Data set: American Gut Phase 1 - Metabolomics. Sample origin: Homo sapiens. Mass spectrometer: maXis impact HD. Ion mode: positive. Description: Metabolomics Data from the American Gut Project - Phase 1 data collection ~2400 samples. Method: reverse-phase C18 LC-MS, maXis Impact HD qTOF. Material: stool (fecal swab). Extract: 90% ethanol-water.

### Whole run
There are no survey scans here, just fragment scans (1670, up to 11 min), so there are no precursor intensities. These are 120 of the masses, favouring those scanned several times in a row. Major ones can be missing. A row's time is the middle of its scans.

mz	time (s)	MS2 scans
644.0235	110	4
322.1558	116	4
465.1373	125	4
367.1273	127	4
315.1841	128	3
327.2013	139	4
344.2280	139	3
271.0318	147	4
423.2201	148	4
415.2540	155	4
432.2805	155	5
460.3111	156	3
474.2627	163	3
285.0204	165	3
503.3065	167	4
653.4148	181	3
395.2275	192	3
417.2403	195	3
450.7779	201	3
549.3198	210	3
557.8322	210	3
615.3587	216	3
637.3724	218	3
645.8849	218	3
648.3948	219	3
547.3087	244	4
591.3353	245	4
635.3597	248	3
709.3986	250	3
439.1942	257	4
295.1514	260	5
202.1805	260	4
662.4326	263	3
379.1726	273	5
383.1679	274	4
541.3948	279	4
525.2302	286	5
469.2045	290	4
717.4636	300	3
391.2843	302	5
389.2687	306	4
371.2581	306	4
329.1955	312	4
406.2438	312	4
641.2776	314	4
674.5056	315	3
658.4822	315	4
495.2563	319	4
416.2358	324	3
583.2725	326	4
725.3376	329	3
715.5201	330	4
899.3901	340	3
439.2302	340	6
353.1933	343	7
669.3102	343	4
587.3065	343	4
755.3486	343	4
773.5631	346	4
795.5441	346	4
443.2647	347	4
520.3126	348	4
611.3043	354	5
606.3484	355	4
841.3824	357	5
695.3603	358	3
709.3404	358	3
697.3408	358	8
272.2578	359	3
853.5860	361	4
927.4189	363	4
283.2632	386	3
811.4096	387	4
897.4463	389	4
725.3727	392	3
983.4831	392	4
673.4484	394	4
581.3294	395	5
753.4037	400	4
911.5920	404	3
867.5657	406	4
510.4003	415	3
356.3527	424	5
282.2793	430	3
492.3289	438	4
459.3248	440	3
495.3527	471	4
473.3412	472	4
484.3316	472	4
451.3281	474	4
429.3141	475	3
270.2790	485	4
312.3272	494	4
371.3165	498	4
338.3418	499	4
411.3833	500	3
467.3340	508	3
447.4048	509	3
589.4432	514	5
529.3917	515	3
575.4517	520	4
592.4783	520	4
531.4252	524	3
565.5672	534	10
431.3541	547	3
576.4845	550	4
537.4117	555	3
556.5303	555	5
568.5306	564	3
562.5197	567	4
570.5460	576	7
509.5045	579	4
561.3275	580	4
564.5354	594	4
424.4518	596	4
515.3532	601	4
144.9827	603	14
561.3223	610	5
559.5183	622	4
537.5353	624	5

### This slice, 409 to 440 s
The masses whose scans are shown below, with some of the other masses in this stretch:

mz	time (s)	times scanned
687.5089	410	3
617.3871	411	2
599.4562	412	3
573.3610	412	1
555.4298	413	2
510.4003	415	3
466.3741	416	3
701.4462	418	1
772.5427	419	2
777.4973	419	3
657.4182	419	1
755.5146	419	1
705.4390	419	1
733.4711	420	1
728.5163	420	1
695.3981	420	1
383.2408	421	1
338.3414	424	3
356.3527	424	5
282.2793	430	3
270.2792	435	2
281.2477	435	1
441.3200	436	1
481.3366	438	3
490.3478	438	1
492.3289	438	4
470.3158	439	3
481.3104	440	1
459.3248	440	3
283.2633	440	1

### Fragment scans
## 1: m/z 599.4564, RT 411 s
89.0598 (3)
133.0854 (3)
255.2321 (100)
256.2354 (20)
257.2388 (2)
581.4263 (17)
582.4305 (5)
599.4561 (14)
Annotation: Ion formula probably C40H59N2O2+. The call may need more than this one scan. (p = 0.70).
Fragment ions:
599.4561 C40H59N2O2+ (precursor)
255.2321 C16H31O2+

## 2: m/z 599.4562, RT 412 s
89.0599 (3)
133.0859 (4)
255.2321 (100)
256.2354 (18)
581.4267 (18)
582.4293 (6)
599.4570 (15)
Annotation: Ion formula probably C31H65O10+. What was isolated is the M+2 isotope of that ion. (p = 0.54)

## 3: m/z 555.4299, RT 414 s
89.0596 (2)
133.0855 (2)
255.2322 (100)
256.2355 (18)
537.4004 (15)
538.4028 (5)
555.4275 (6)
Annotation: Ion formula probably C29H61O9+. What was isolated is the M+2 isotope of that ion. (p = 0.61)

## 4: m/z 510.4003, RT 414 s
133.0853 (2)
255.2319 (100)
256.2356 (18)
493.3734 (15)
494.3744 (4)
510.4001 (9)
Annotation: [M+NH4]+ of C26H52O8; a weak lead is CCCCCCCCCCCCCC(=O)OCCOCCOCCOCCOCCOCCO or something close to it. (p = 0.60). Likely class: Fatty Acyls.
Fragment ions:
510.4001 C26H56NO8+ (precursor)
493.3734 C26H53O8+ (loss of NH3)
255.2319 C16H31O2+

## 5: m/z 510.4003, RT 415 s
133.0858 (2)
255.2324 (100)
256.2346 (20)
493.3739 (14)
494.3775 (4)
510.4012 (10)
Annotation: [M+NH4]+ of C26H52O8; a weak lead is CCCCCCCCCCCCCC(=O)OCCOCCOCCOCCOCCOCCO or something close to it. (p = 0.60). Likely class: Fatty Acyls.
Fragment ions:
510.4012 C26H56NO8+ (precursor)
493.3739 C26H53O8+ (loss of NH3)
255.2324 C16H31O2+

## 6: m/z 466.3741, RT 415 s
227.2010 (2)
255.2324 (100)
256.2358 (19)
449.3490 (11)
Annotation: [M+NH4]+ of C24H48O7; a weak lead is CCCCCCCCCCCCCC(=O)OCCOCCOCCOCCOCCO or something close to it. (p = 0.67). Likely class: Fatty Acyls.
Fragment ions:
449.3490 C24H49O7+ (loss of NH3)
255.2324 C16H31O2+

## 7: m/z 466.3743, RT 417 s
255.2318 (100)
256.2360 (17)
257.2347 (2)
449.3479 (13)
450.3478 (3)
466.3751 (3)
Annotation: [M+NH4]+ of C24H48O7; a weak lead is CCCCCCCCCCCCCC(=O)OCCOCCOCCOCCOCCO or something close to it. (p = 0.67). Likely class: Fatty Acyls.
Fragment ions:
466.3751 C24H52NO7+ (precursor)
449.3479 C24H49O7+ (loss of NH3)
255.2318 C16H31O2+

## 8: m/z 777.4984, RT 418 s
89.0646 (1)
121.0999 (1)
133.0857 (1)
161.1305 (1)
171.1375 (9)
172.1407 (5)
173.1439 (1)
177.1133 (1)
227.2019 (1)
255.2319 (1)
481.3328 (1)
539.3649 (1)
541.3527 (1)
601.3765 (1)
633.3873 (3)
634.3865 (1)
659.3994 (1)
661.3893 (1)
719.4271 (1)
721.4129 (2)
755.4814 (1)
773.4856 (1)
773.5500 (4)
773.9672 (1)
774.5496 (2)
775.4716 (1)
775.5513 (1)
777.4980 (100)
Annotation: Ion formula probably C38H74NaO14+. A better scan would help confirm this.

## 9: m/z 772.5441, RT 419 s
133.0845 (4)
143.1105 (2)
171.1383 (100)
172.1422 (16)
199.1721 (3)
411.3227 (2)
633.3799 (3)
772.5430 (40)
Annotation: [M+NH4]+ of C38H74O14; a weak lead is CCCCCCCC(=O)OCCOCCOCCOCCOCCOCCOCCOCCOCCOCCOCCOC(=O)CCCCCCC or something close to it. A better scan would help confirm this. (p = 0.51).
Candidates for C38H74O14 [M+NH4]+, with the chance of each:
CCCCCCCC(=O)OCCOCCOCCOCCOCCOCCOCCOCCOCCOCCOCCOC(=O)CCCCCCC: 23%
CCCCCCCCCC(=O)OCCOCCOCCOCCOCCOCCOCCOCCOCCOCCOCCOC(=O)CCCCC: 19%
CCCCCCCC(=O)OCCOCCOCCOCCOCCOCCOCCOCCOCCOCCOCCOC(=O)C(CC)CCCC: 11%
CCCCC(CC)C(=O)OCCOCCOCCOCCOCCOCCOCCOCCOCCOCCOCCOC(=O)C(CC)CCCC: 4%
none of these: 43%
Fragment ions:
772.5430 C38H78NO14+ (precursor)
171.1383 C10H19O2+

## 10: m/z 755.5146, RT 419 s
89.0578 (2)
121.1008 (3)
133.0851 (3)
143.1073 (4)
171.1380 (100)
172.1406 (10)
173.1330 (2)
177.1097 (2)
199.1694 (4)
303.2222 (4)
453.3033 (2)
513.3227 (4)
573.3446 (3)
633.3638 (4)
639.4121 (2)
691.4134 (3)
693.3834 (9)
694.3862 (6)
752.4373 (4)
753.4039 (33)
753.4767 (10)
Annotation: Elutes with scan 9, and together they fit one molecule, C38H74O14, as [M+NH4]+ there and [M+H]+ here. [M+H]+ of C38H74O14; a weak lead is CCCCCCCC(=O)OCCOCCOCCOCCOCCOCCOCCOCCOCCOCCOCCOC(=O)CCCCCCC or something close to it. (p = 0.50).
Candidates for C38H74O14 [M+H]+, with the chance of each:
CCCCC(CC)C(=O)OCCOCCOCCOCCOCCOCCOCCOCCOCCOCCOCCOC(=O)C(CC)CCCC: 26%
CCCCCCCC(=O)OCCOCCOCCOCCOCCOCCOCCOCCOCCOCCOCCOC(=O)CCCCCCC: 26%
CCCCCCCC(=O)OCCOCCOCCOCCOCCOCCOCCOCCOCCOCCOCCOC(=O)C(CC)CCCC: 6%
CC(C)CCCCC(=O)OCCOCCOCCOCCOCCOCCOCCOCCOCCOCCOCCOC(=O)CCCCC(C)C: 4%
none of these: 38%
Fragment ions:
513.3227 C24H49O11+
199.1694 C12H23O2+
171.1380 C10H19O2+
143.1073 C8H15O2+

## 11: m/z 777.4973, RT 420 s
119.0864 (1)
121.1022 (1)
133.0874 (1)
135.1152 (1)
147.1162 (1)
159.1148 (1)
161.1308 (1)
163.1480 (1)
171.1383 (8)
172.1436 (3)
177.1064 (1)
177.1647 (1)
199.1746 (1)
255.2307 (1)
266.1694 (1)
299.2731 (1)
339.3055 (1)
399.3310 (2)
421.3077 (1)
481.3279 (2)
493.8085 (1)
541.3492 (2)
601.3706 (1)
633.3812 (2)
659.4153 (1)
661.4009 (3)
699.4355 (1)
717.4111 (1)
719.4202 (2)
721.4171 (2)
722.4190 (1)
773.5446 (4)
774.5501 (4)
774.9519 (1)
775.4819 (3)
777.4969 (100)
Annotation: Comes out with scan 9, and the two masses fit one molecule, C38H74O14, as [M+NH4]+ there and [M+Na]+ here. So this ion is probably C38H74NaO14+.

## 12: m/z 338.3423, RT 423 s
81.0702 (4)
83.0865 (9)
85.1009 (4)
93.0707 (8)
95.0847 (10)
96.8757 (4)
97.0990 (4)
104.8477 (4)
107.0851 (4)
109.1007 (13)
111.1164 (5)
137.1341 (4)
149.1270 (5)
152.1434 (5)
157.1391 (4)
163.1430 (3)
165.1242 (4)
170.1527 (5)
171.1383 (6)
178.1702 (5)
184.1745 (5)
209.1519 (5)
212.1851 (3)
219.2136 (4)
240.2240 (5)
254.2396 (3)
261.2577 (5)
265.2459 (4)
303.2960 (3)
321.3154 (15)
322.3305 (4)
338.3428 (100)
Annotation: The ion is C22H44NO+.

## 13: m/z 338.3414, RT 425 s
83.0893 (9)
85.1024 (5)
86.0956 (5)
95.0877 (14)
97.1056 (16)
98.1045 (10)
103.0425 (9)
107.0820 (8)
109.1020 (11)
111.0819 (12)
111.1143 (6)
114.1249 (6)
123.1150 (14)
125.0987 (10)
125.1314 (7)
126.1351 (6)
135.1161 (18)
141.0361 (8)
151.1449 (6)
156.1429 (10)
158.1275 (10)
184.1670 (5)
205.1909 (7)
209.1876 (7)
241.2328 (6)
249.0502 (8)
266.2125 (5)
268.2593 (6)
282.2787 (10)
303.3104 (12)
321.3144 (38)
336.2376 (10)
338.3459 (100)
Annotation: Precursor loses NH3 to 321.3144, C4H8 to 282.2787. Fragments with one fitting formula: 135.1161 C10H15+, 125.1314 C9H17+, 86.0956 C5H12N+.

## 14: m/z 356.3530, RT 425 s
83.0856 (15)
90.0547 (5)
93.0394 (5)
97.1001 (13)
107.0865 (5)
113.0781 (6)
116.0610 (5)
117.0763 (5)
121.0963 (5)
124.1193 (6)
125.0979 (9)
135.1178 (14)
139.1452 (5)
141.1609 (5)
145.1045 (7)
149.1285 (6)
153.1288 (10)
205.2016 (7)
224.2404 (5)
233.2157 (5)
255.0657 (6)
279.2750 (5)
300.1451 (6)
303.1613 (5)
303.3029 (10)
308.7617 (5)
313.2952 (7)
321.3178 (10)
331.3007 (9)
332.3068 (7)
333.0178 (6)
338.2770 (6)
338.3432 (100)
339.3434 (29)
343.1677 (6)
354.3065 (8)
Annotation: Ion formula probably C22H46NO2+. (p = 0.83).
Fragment ions:
338.3432 C22H44NO+ (loss of H2O)
303.3029 C22H39+ (loss of 2 H2O + NH3)
97.1001 C7H13+
90.0547 C3H8NO2+
83.0856 C6H11+

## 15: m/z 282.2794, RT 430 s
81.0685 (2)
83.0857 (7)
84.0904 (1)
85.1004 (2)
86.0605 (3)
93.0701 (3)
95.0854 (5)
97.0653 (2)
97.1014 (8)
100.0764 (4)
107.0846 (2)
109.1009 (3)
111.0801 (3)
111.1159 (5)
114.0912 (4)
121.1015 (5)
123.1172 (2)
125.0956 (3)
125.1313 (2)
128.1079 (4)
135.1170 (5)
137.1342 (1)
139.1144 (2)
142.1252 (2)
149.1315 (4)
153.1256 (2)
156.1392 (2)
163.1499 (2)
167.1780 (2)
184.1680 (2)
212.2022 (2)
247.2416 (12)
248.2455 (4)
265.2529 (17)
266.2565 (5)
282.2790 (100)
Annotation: Tentatively the lipid FA 18:1 amide (C18H35NO, [M+H]+). (p = 0.51).
Fragment ions:
282.2790 C18H36NO+ (precursor)
265.2529 C18H33O+ (loss of NH3)
247.2416 C18H31+ (loss of H2O + NH3)
149.1315 C11H17+
135.1170 C10H15+
125.1313 C9H17+ (loss of C9H19NO)
125.0956 C8H13O+ (loss of C10H23N)
123.1172 C9H15+ (loss of C9H21NO)
121.1015 C9H13+
114.0912 C6H12NO+ (loss of C12H24)
111.1159 C8H15+ (loss of C10H21NO)
111.0801 C7H11O+ (loss of C11H25N)
109.1009 C8H13+ (loss of C10H23NO)
107.0846 C8H11+
100.0764 C5H10NO+ (loss of C13H26)
97.1014 C7H13+ (loss of C11H23NO)
97.0653 C6H9O+ (loss of C12H27N)
95.0854 C7H11+ (loss of C11H25NO)
93.0701 C7H9+
86.0605 C4H8NO+ (loss of C14H28)
85.1004 C6H13+ (loss of C12H23NO)
83.0857 C6H11+ (loss of C12H25NO)

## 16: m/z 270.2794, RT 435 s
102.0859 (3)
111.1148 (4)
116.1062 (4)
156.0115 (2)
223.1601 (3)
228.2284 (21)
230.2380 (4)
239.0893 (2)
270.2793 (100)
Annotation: C17H36NO+; most likely C17H35NO as [M+H]+. No structure assigned.

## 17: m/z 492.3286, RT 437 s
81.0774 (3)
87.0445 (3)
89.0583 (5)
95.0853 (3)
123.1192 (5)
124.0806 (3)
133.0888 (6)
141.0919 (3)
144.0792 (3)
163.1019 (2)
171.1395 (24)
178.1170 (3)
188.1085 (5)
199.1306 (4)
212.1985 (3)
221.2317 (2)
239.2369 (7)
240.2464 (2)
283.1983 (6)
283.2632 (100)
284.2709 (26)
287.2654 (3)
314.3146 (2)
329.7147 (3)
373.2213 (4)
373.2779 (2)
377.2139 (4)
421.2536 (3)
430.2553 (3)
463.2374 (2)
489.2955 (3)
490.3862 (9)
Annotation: Ion formula probably C28H46NO6+. A better scan would help confirm this. (p = 0.56).
Fragment ions:
283.2632 C18H35O2+
239.2369 C16H31O+

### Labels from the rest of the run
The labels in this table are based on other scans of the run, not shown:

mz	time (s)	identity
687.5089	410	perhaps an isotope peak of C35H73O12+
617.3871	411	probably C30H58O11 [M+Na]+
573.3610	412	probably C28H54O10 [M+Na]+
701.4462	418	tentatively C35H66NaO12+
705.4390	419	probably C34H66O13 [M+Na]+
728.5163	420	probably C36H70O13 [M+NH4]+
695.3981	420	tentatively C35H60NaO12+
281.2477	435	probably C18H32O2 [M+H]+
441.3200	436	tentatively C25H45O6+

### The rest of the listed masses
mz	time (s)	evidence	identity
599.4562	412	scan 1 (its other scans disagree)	tentatively C40H59N2O2+
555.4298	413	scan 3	perhaps an isotope peak of C29H61O9+
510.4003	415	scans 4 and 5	tentatively CCCCCCCCCCCCCC(=O)OCCOCCOCCOCCOCCOCCO or an isomer, C26H52O8 [M+NH4]+, usually a lab contaminant
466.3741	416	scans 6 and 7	tentatively CCCCCCCCCCCCCC(=O)OCCOCCOCCOCCOCCO or an isomer, C24H48O7 [M+NH4]+, usually a lab contaminant
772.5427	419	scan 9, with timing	probably [M+NH4]+ of the molecule that gives 755.5146 (C38H74O14), usually a lab contaminant
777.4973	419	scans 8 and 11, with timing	probably [M+Na]+ of the molecule that gives 755.5146 (C38H74O14), usually a lab contaminant
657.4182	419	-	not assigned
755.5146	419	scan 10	tentatively CCCCCCCC(=O)OCCOCCOCCOCCOCCOCCOCCOCCOCCOCCOCCOC(=O)CCCCCCC or an isomer, C38H74O14 [M+H]+, usually a lab contaminant
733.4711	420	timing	probably [M+Na]+ of the molecule that gives 728.5163 (C36H70O13)
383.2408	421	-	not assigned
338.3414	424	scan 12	probably C22H44NO+
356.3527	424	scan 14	tentatively C22H46NO2+
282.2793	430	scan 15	tentatively FA 18:1 amide, C18H35NO [M+H]+, usually a lab contaminant
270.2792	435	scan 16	probably C17H35NO [M+H]+
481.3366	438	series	likely a PEG-type polymer or detergent, in a series 44.026 Da apart in neutral mass
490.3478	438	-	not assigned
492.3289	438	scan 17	tentatively C28H46NO6+
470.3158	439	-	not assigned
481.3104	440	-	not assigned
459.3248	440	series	likely a PEG-type polymer or detergent, in a series 44.026 Da apart in neutral mass
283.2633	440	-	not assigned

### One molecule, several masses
- At 419 s, 3 masses probably come from one molecule, tentatively CCCCCCCC(=O)OCCOCCOCCOCCOCCOCCOCCOCCOCCOCCOCCOC(=O)CCCCCCC or an isomer (C38H74O14), usually a lab contaminant: 755.5146 [M+H]+, 777.4973 [M+Na]+ and 772.5427 [M+NH4]+.
- At 420 s, 2 masses probably come from one molecule, C36H70O13: 728.5163 [M+NH4]+ and 733.4711 [M+Na]+.